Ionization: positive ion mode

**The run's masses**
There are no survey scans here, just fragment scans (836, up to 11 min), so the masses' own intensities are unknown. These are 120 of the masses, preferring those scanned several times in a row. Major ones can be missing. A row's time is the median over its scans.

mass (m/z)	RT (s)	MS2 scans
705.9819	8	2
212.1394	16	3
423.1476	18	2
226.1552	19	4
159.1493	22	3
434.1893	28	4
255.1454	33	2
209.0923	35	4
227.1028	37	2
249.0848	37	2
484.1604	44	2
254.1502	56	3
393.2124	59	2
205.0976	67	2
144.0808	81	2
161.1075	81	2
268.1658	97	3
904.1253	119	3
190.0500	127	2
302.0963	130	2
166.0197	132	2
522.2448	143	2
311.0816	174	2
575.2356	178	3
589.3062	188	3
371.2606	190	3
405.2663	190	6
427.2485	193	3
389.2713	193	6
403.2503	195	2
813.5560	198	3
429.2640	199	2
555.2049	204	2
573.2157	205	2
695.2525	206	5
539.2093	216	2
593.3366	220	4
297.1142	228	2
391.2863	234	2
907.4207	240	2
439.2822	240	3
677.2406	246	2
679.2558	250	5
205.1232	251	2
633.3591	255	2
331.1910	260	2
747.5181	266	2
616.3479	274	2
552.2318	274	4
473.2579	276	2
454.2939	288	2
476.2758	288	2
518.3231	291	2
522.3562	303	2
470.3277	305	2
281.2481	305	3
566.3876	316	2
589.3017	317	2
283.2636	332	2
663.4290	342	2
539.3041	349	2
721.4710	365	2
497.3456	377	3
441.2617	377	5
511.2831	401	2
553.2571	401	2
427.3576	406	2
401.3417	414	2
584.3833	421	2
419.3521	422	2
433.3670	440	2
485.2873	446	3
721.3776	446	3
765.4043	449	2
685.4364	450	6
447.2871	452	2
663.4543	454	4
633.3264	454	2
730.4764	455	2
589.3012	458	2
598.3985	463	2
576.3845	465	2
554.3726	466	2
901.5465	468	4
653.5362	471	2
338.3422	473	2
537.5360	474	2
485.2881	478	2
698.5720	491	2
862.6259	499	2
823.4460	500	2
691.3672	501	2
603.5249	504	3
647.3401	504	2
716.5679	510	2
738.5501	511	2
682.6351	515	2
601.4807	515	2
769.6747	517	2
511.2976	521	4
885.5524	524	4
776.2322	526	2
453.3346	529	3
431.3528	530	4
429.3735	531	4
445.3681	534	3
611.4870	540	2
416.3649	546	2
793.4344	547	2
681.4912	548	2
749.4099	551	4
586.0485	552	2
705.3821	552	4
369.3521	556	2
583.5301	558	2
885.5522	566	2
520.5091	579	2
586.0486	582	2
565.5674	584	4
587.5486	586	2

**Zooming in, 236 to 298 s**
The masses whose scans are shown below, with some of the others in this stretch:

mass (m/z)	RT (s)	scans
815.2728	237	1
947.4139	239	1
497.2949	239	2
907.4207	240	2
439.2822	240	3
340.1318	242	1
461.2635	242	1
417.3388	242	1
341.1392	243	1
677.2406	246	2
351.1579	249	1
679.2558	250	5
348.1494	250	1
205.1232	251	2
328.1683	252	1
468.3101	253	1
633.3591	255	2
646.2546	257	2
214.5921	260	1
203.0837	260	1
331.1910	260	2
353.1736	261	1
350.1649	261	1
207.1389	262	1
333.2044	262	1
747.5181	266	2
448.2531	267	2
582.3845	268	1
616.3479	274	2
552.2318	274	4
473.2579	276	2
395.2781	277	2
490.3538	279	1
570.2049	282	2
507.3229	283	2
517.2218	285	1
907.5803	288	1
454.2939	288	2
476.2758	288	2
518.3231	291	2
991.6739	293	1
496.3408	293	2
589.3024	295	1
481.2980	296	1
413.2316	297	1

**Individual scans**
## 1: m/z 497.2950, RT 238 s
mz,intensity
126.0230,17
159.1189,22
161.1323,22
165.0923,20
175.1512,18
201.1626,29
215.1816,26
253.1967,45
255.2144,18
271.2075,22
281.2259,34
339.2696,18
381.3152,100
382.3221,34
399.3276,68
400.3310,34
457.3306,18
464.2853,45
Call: The ion is C27H45O6S+.
Annotated peaks: 399.3276 C27H43O2+ (H2O4S lost); 339.2696 C24H35O+; 281.2259 C21H29+; 271.2075 C19H27O+; 255.2144 C16H31S+; 253.1967 C19H25+; 175.1512 C10H23S+; 165.0923 C10H13O2+; 161.1323 C12H17+

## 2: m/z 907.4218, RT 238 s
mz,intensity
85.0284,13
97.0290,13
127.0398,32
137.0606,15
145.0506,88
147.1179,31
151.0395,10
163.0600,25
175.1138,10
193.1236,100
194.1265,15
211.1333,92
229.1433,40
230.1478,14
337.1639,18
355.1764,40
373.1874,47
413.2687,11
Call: By mass alone: 147.1179 C11H15+, 127.0398 C6H7O3+, 97.0290 C5H5O2+, 85.0284 C4H5O2+.

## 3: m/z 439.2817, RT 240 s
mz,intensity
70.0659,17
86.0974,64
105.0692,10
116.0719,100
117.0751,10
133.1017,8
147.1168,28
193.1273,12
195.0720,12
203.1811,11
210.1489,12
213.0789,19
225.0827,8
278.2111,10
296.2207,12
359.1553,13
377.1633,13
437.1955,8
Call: Ion formula probably C23H39N2O6+.
Annotated peaks: 296.2207 C17H30NO3+; 278.2111 C17H28NO2+; 213.0789 C13H11NO2+•; 210.1489 C12H20NO2+; 203.1811 C15H23+; 147.1168 C11H15+; 133.1017 C10H13+; 105.0692 C8H9+; 86.0974 C5H12N+; 70.0659 C4H8N+
Possible structures for C23H38N2O6 [M+H]+ (probability): CCC(C)C(NC(=O)CC1CCC(=O)C1CCCCCO)C(=O)N1CCCC1C(=O)O (in silico) (0.17); other (0.83)

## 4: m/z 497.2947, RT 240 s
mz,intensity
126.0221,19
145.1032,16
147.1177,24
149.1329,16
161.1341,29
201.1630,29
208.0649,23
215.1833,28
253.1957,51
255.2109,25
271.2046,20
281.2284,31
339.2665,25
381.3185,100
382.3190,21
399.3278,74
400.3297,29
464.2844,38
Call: The ion is C27H45O6S+.
Annotated peaks: 399.3278 C27H43O2+ (H2O4S lost); 381.3185 C24H45OS+; 281.2284 C21H29+; 271.2046 C19H27O+; 255.2109 C19H27+; 253.1957 C19H25+; 215.1833 C13H27S+; 201.1630 C15H21+; 149.1329 C11H17+; 147.1177 C11H15+

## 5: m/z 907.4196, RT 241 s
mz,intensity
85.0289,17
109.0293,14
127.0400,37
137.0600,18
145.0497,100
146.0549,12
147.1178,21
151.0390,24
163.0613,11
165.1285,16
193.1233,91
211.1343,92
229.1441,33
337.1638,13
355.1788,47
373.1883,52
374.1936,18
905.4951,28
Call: By mass alone: 165.1285 C11H17O+, 147.1178 C11H15+, 127.0400 C6H7O3+, 109.0293 C6H5O2+, 85.0289 C4H5O2+.

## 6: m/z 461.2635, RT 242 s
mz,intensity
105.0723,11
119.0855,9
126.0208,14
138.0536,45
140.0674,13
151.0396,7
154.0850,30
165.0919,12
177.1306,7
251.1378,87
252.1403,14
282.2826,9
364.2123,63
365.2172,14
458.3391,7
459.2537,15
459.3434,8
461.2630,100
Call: Ion formula probably C23H38N2NaO6+. This ion alone may not settle the call.
Annotated peaks: 461.2630 precursor; 165.0919 C10H13O2+; 154.0850 C6H13NNaO2+; 151.0396 C8H7O3+; 140.0674 C5H11NNaO2+; 138.0536 C5H9NNaO2+; 119.0855 C9H11+

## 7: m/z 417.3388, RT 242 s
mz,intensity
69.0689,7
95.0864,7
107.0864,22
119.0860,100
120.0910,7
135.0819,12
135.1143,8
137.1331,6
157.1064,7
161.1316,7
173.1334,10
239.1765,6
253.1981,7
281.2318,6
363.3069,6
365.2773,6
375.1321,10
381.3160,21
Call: Ion formula probably C27H45O3+.
Annotated peaks: 381.3160 C27H41O+ (2 H2O lost); 363.3069 C27H39+ (3 H2O lost); 173.1334 C13H17+; 137.1331 C10H17+; 119.0860 C9H11+; 107.0864 C8H11+; 95.0864 C7H11+; 69.0689 C5H9+
Possible structures for C27H44O3 [M+H]+ (probability): 20S,23-dihydroxycholecalciferol, C=C1CCC(O)CC1=CC=C1CCCC2(C)C1CCC2C(C)(O)CC(O)CC(C)C (0.16); Calcitriol, C=C1C(=CC=C2CCCC3(C)C2CCC3C(C)CCCC(C)(C)O)CC(O)CC1O (0.13); Secalciferol, C=C1CCC(O)CC1=CC=C1CCCC2(C)C1CCC2C(C)CCC(O)C(C)(C)O (0.13); Tacalcitol, C=C1C(=CC=C2CCCC3(C)C2CCC3C(C)CCC(O)C(C)C)CC(O)CC1O (0.07); 20S,24S-dihydroxycholecalciferol, C=C1CCC(O)CC1=CC=C1CCCC2(C)C1CCC2C(C)(O)CCC(O)C(C)C (0.07); other (0.44)

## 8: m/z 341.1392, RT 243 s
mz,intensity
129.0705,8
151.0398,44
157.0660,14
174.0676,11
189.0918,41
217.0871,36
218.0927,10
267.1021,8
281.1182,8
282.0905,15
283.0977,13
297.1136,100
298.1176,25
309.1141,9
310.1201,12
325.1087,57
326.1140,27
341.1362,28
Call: Level 3: C20H20O5 | [M+H]+ | alpha-guaiaconic acid or isomer | COc1cc(-c2oc(-c3ccc(O)c(OC)c3)c(C)c2C)ccc1O.
Annotated peaks: 341.1362 precursor; 325.1087 C19H17O5+ (CH4 lost); 310.1201 C19H18O4+•; 309.1141 C19H17O4+ (CH4O lost); 297.1136 C18H17O4+ (C2H4O lost); 282.0905 C17H14O4+•; 267.1021 C17H15O3+ (C3H6O2 lost); 189.0918 C12H13O2+; 174.0676 C11H10O2+•; 151.0398 C8H7O3+

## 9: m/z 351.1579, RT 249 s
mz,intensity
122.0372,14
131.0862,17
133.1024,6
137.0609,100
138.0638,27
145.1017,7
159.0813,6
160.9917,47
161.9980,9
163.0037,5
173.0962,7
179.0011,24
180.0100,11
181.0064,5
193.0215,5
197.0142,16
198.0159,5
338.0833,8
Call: Ion C20H24NaO4+, likely [M+Na]+ of C20H24O4; structure open.
Annotated peaks: 173.0962 C12H13O+; 159.0813 C11H11O+; 145.1017 C11H13+; 137.0609 C8H9O2+; 133.1024 C10H13+; 131.0862 C10H11+; 122.0372 C7H6O2+•
Possible structures for C20H24O4 [M+Na]+ (probability): Guaiacin, COc1cc(C2c3cc(O)c(OC)cc3CC(C)C2C)ccc1O (0.16); Dihydrodehydrodiisoeugenol, CCCc1cc(OC)c2c(c1)C(C)C(c1ccc(O)c(OC)c1)O2 (0.05); other (0.79)

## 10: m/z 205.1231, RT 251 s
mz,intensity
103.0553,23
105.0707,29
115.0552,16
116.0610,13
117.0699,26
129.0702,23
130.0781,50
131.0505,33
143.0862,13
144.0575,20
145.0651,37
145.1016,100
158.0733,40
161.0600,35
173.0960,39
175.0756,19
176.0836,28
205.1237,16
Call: The ion is C13H17O2+.
Annotated peaks: 205.1237 precursor; 176.0836 C11H12O2+•; 175.0756 C11H11O2+ (C2H6 lost); 173.0960 C12H13O+ (CH4O lost); 161.0600 C10H9O2+ (C3H8 lost); 158.0733 C11H10O+•; 145.1016 C11H13+ (C2H4O2 lost); 145.0651 C10H9O+ (C3H8O lost); 144.0575 C10H8O+•; 143.0862 C11H11+ (C2H6O2 lost); 130.0781 C10H10+•; 129.0702 C10H9+ (C3H8O2 lost); 117.0699 C9H9+ (C4H8O2 lost); 115.0552 C9H7+ (C4H10O2 lost); 105.0707 C8H9+; 103.0553 C8H7+

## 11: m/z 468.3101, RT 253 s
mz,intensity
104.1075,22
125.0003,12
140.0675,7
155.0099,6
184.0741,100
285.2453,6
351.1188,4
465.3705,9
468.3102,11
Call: Fragments are those of a lysophosphatidylcholine. Mass fits LPC 14:0, C22H46NO7P, as [M+H]+. The spectrum gives chain length, not branching or attachment site.
Annotated peaks: 468.3102 precursor; 184.0741 C5H15NO4P+; 155.0099 C3H8O5P+; 125.0003 C2H6O4P+; 104.1075 C5H14NO+

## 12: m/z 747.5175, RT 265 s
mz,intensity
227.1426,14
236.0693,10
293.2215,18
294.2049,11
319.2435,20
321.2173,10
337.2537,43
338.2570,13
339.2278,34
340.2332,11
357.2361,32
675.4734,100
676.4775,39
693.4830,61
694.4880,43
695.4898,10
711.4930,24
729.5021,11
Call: Precursor loses 3 H2O to 693.4830.

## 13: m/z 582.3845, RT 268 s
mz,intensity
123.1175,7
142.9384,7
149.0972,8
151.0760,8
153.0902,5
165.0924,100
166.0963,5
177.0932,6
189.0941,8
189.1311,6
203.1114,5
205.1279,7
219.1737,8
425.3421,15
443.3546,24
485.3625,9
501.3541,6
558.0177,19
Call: By mass alone: 165.0924 C10H13O2+, 149.0972 C10H13O+, 123.1175 C9H15+.

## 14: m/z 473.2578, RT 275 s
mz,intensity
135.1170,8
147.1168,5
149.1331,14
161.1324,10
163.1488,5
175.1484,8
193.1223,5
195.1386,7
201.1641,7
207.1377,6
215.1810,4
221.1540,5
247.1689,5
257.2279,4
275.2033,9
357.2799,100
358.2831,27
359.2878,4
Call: The ion is C24H41O7S+.

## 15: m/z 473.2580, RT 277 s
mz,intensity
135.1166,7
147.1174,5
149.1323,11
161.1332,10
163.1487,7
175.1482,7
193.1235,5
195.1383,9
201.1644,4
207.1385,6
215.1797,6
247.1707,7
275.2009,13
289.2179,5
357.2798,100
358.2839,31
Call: The ion is C24H41O7S+.

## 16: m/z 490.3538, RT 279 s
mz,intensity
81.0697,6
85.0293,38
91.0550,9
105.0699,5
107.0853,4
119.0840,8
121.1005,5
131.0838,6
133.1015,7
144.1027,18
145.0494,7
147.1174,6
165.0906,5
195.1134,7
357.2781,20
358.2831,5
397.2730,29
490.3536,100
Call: The ion is C29H48NO5+.
Annotated peaks: 490.3536 precursor; 397.2730 C26H37O3+; 357.2781 C24H37O2+; 165.0906 C10H13O2+; 147.1174 C11H15+; 145.0494 C6H9O4+; 144.1027 C7H14NO2+; 133.1015 C10H13+; 121.1005 C9H13+; 107.0853 C8H11+; 105.0699 C8H9+; 91.0550 C7H7+; 85.0293 C4H5O2+; 81.0697 C6H9+

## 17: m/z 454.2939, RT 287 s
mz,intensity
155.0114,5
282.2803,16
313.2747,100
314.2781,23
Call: lysophosphatidylethanolamine; LPE 16:0; C21H44NO7P; [M+H]+.
Annotated peaks: 313.2747 C19H37O3+; 282.2803 C18H36NO+; 155.0114 C3H8O5P+

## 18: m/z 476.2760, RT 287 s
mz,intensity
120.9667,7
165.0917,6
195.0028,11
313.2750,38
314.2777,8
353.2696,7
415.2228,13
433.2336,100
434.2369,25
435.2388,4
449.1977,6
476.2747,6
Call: Elutes with scan 17, and together they fit one molecule, C21H44NO7P, as [M+H]+ there and [M+Na]+ here. Level 3: C21H44NO7P | [M+Na]+ | LPE 16:0 or isomer. Branching and the place of the chain on the backbone are not determined.
Annotated peaks: 476.2747 precursor; 433.2336 C19H39NaO7P+ (C2H5N lost); 415.2228 C19H37NaO6P+ (C2H7NO lost); 313.2750 C19H37O3+; 195.0028 C3H9NaO6P+

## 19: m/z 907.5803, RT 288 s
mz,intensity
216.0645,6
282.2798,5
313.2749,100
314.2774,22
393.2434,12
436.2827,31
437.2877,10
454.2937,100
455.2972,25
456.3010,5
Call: Comes out with scan 17, and the two masses fit one molecule, C21H44NO7P, as [M+H]+ there and [2M+H]+ here. That would make the ion C42H89N2O14P2+.
Annotated peaks: 313.2749 C19H37O3+; 282.2798 C18H36NO+

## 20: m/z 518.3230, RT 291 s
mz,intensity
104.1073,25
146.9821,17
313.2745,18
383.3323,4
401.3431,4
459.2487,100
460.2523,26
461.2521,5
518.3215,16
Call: C24H50NO7P, [M+Na]+: LPC 16:0 or an isomer (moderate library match). Branching and the place of the chain on the backbone are not determined.
Annotated peaks: 518.3215 precursor; 459.2487 C21H41NaO7P+ (C3H9N lost); 313.2745 C19H37O3+; 146.9821 C2H5NaO4P+; 104.1073 C5H14NO+

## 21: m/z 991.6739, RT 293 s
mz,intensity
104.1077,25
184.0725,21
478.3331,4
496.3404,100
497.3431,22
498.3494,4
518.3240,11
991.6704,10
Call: Appears at about the same time as scan 20, and the two masses fit one molecule, C24H50NO7P, as [M+Na]+ there and [2M+H]+ here. That would make the ion C48H101N2O14P2+.
Annotated peaks: 991.6704 precursor; 184.0725 C5H15NO4P+; 104.1077 C5H14NO+

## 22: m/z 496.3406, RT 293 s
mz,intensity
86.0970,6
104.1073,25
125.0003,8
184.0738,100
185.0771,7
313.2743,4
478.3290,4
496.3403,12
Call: Appears at about the same time as scan 20, and together they fit one molecule, C24H50NO7P, as [M+Na]+ there and [M+H]+ here. LPC 16:0, C24H50NO7P, [M+H]+; lysophosphatidylcholine by its class-specific fragments. Branching and the place of the chain on the backbone are not determined.
Annotated peaks: 496.3403 precursor; 478.3290 C24H49NO6P+ (H2O lost); 313.2743 C19H37O3+; 184.0738 C5H15NO4P+; 125.0003 C2H6O4P+; 104.1073 C5H14NO+; 86.0970 C5H12N+

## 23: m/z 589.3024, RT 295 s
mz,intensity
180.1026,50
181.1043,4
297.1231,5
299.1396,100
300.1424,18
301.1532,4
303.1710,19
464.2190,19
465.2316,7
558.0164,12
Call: [M+H]+ of C33H40N4O6; a weak lead is C=CC1=C(C)C(Cc2[nH]c(Cc3[nH]c(C=C4NC(=O)C(C)=C4CC)c(C)c3CCC(=O)O)c(CCC(=O)O)c2C)NC1=O or something close to it. Likely class: Tetrapyrroles and derivatives.
Annotated peaks: 464.2190 C26H30N3O5+; 303.1710 C17H23N2O3+; 299.1396 C17H19N2O3+; 297.1231 C17H17N2O3+; 180.1026 C10H14NO2+

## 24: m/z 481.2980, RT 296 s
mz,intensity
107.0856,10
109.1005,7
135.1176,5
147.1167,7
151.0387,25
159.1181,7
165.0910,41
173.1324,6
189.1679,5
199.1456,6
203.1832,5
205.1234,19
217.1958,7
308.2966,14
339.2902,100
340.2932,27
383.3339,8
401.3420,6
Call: By mass alone: 173.1324 C13H17+, 159.1181 C12H15+, 147.1167 C11H15+, 107.0856 C8H11+.

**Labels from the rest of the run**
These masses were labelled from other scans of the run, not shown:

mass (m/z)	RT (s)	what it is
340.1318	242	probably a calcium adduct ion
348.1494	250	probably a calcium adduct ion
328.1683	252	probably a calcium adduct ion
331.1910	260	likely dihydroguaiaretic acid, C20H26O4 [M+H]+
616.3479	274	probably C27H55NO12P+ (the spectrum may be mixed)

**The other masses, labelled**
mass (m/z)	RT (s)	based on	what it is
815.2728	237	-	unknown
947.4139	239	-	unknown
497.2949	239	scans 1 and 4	C27H45O6S+
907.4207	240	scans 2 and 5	unknown
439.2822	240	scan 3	tentatively C23H39N2O6+
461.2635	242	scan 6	tentatively C23H38N2NaO6+
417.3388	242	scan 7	tentatively C27H45O3+
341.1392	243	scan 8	tentatively alpha-guaiaconic acid or an isomer, C20H20O5 [M+H]+
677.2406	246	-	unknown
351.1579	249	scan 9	probably C20H24O4 [M+Na]+
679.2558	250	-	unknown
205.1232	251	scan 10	C13H17O2+
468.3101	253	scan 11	LPC 14:0, C22H46NO7P [M+H]+
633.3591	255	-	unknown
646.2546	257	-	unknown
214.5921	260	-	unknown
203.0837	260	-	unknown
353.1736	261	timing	probably [M+Na]+ of the molecule that gives 331.1910 (likely dihydroguaiaretic acid)
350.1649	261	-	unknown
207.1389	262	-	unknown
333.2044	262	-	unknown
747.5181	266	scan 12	unknown
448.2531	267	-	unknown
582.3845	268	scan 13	unknown
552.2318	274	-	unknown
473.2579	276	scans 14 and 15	probably C24H41O7S+
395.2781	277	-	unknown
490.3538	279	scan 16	C29H48NO5+
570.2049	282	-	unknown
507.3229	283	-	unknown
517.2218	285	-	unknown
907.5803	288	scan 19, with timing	probably [2M+H]+ of the molecule that gives 454.2939 (LPE 16:0)
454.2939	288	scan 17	LPE 16:0, C21H44NO7P [M+H]+
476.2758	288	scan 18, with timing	probably [M+Na]+ of the molecule that gives 454.2939 (LPE 16:0)
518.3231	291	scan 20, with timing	probably [M+Na]+ of the molecule that gives 496.3408 (LPC 16:0)
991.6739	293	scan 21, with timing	probably [2M+H]+ of the molecule that gives 496.3408 (LPC 16:0)
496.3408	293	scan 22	LPC 16:0, C24H50NO7P [M+H]+
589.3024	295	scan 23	tentatively C=CC1=C(C)C(Cc2[nH]c(Cc3[nH]c(C=C4NC(=O)C(C)=C4CC)c(C)c3CCC(=O)O)c(CCC(=O)O)c2C)NC1=O or an isomer, C33H40N4O6 [M+H]+
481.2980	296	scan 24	unknown
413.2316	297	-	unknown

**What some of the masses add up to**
- At 260 s, 2 masses probably come from one molecule, likely dihydroguaiaretic acid (C20H26O4): 331.1910 [M+H]+ and 353.1736 [M+Na]+.
- At 288 s, 3 masses probably come from one molecule, LPE 16:0 (C21H44NO7P): 454.2939 [M+H]+, 476.2758 [M+Na]+ and 907.5803 [2M+H]+.
- At 293 s, 3 masses probably come from one molecule, LPC 16:0 (C24H50NO7P): 496.3408 [M+H]+, 518.3231 [M+Na]+ and 991.6739 [2M+H]+.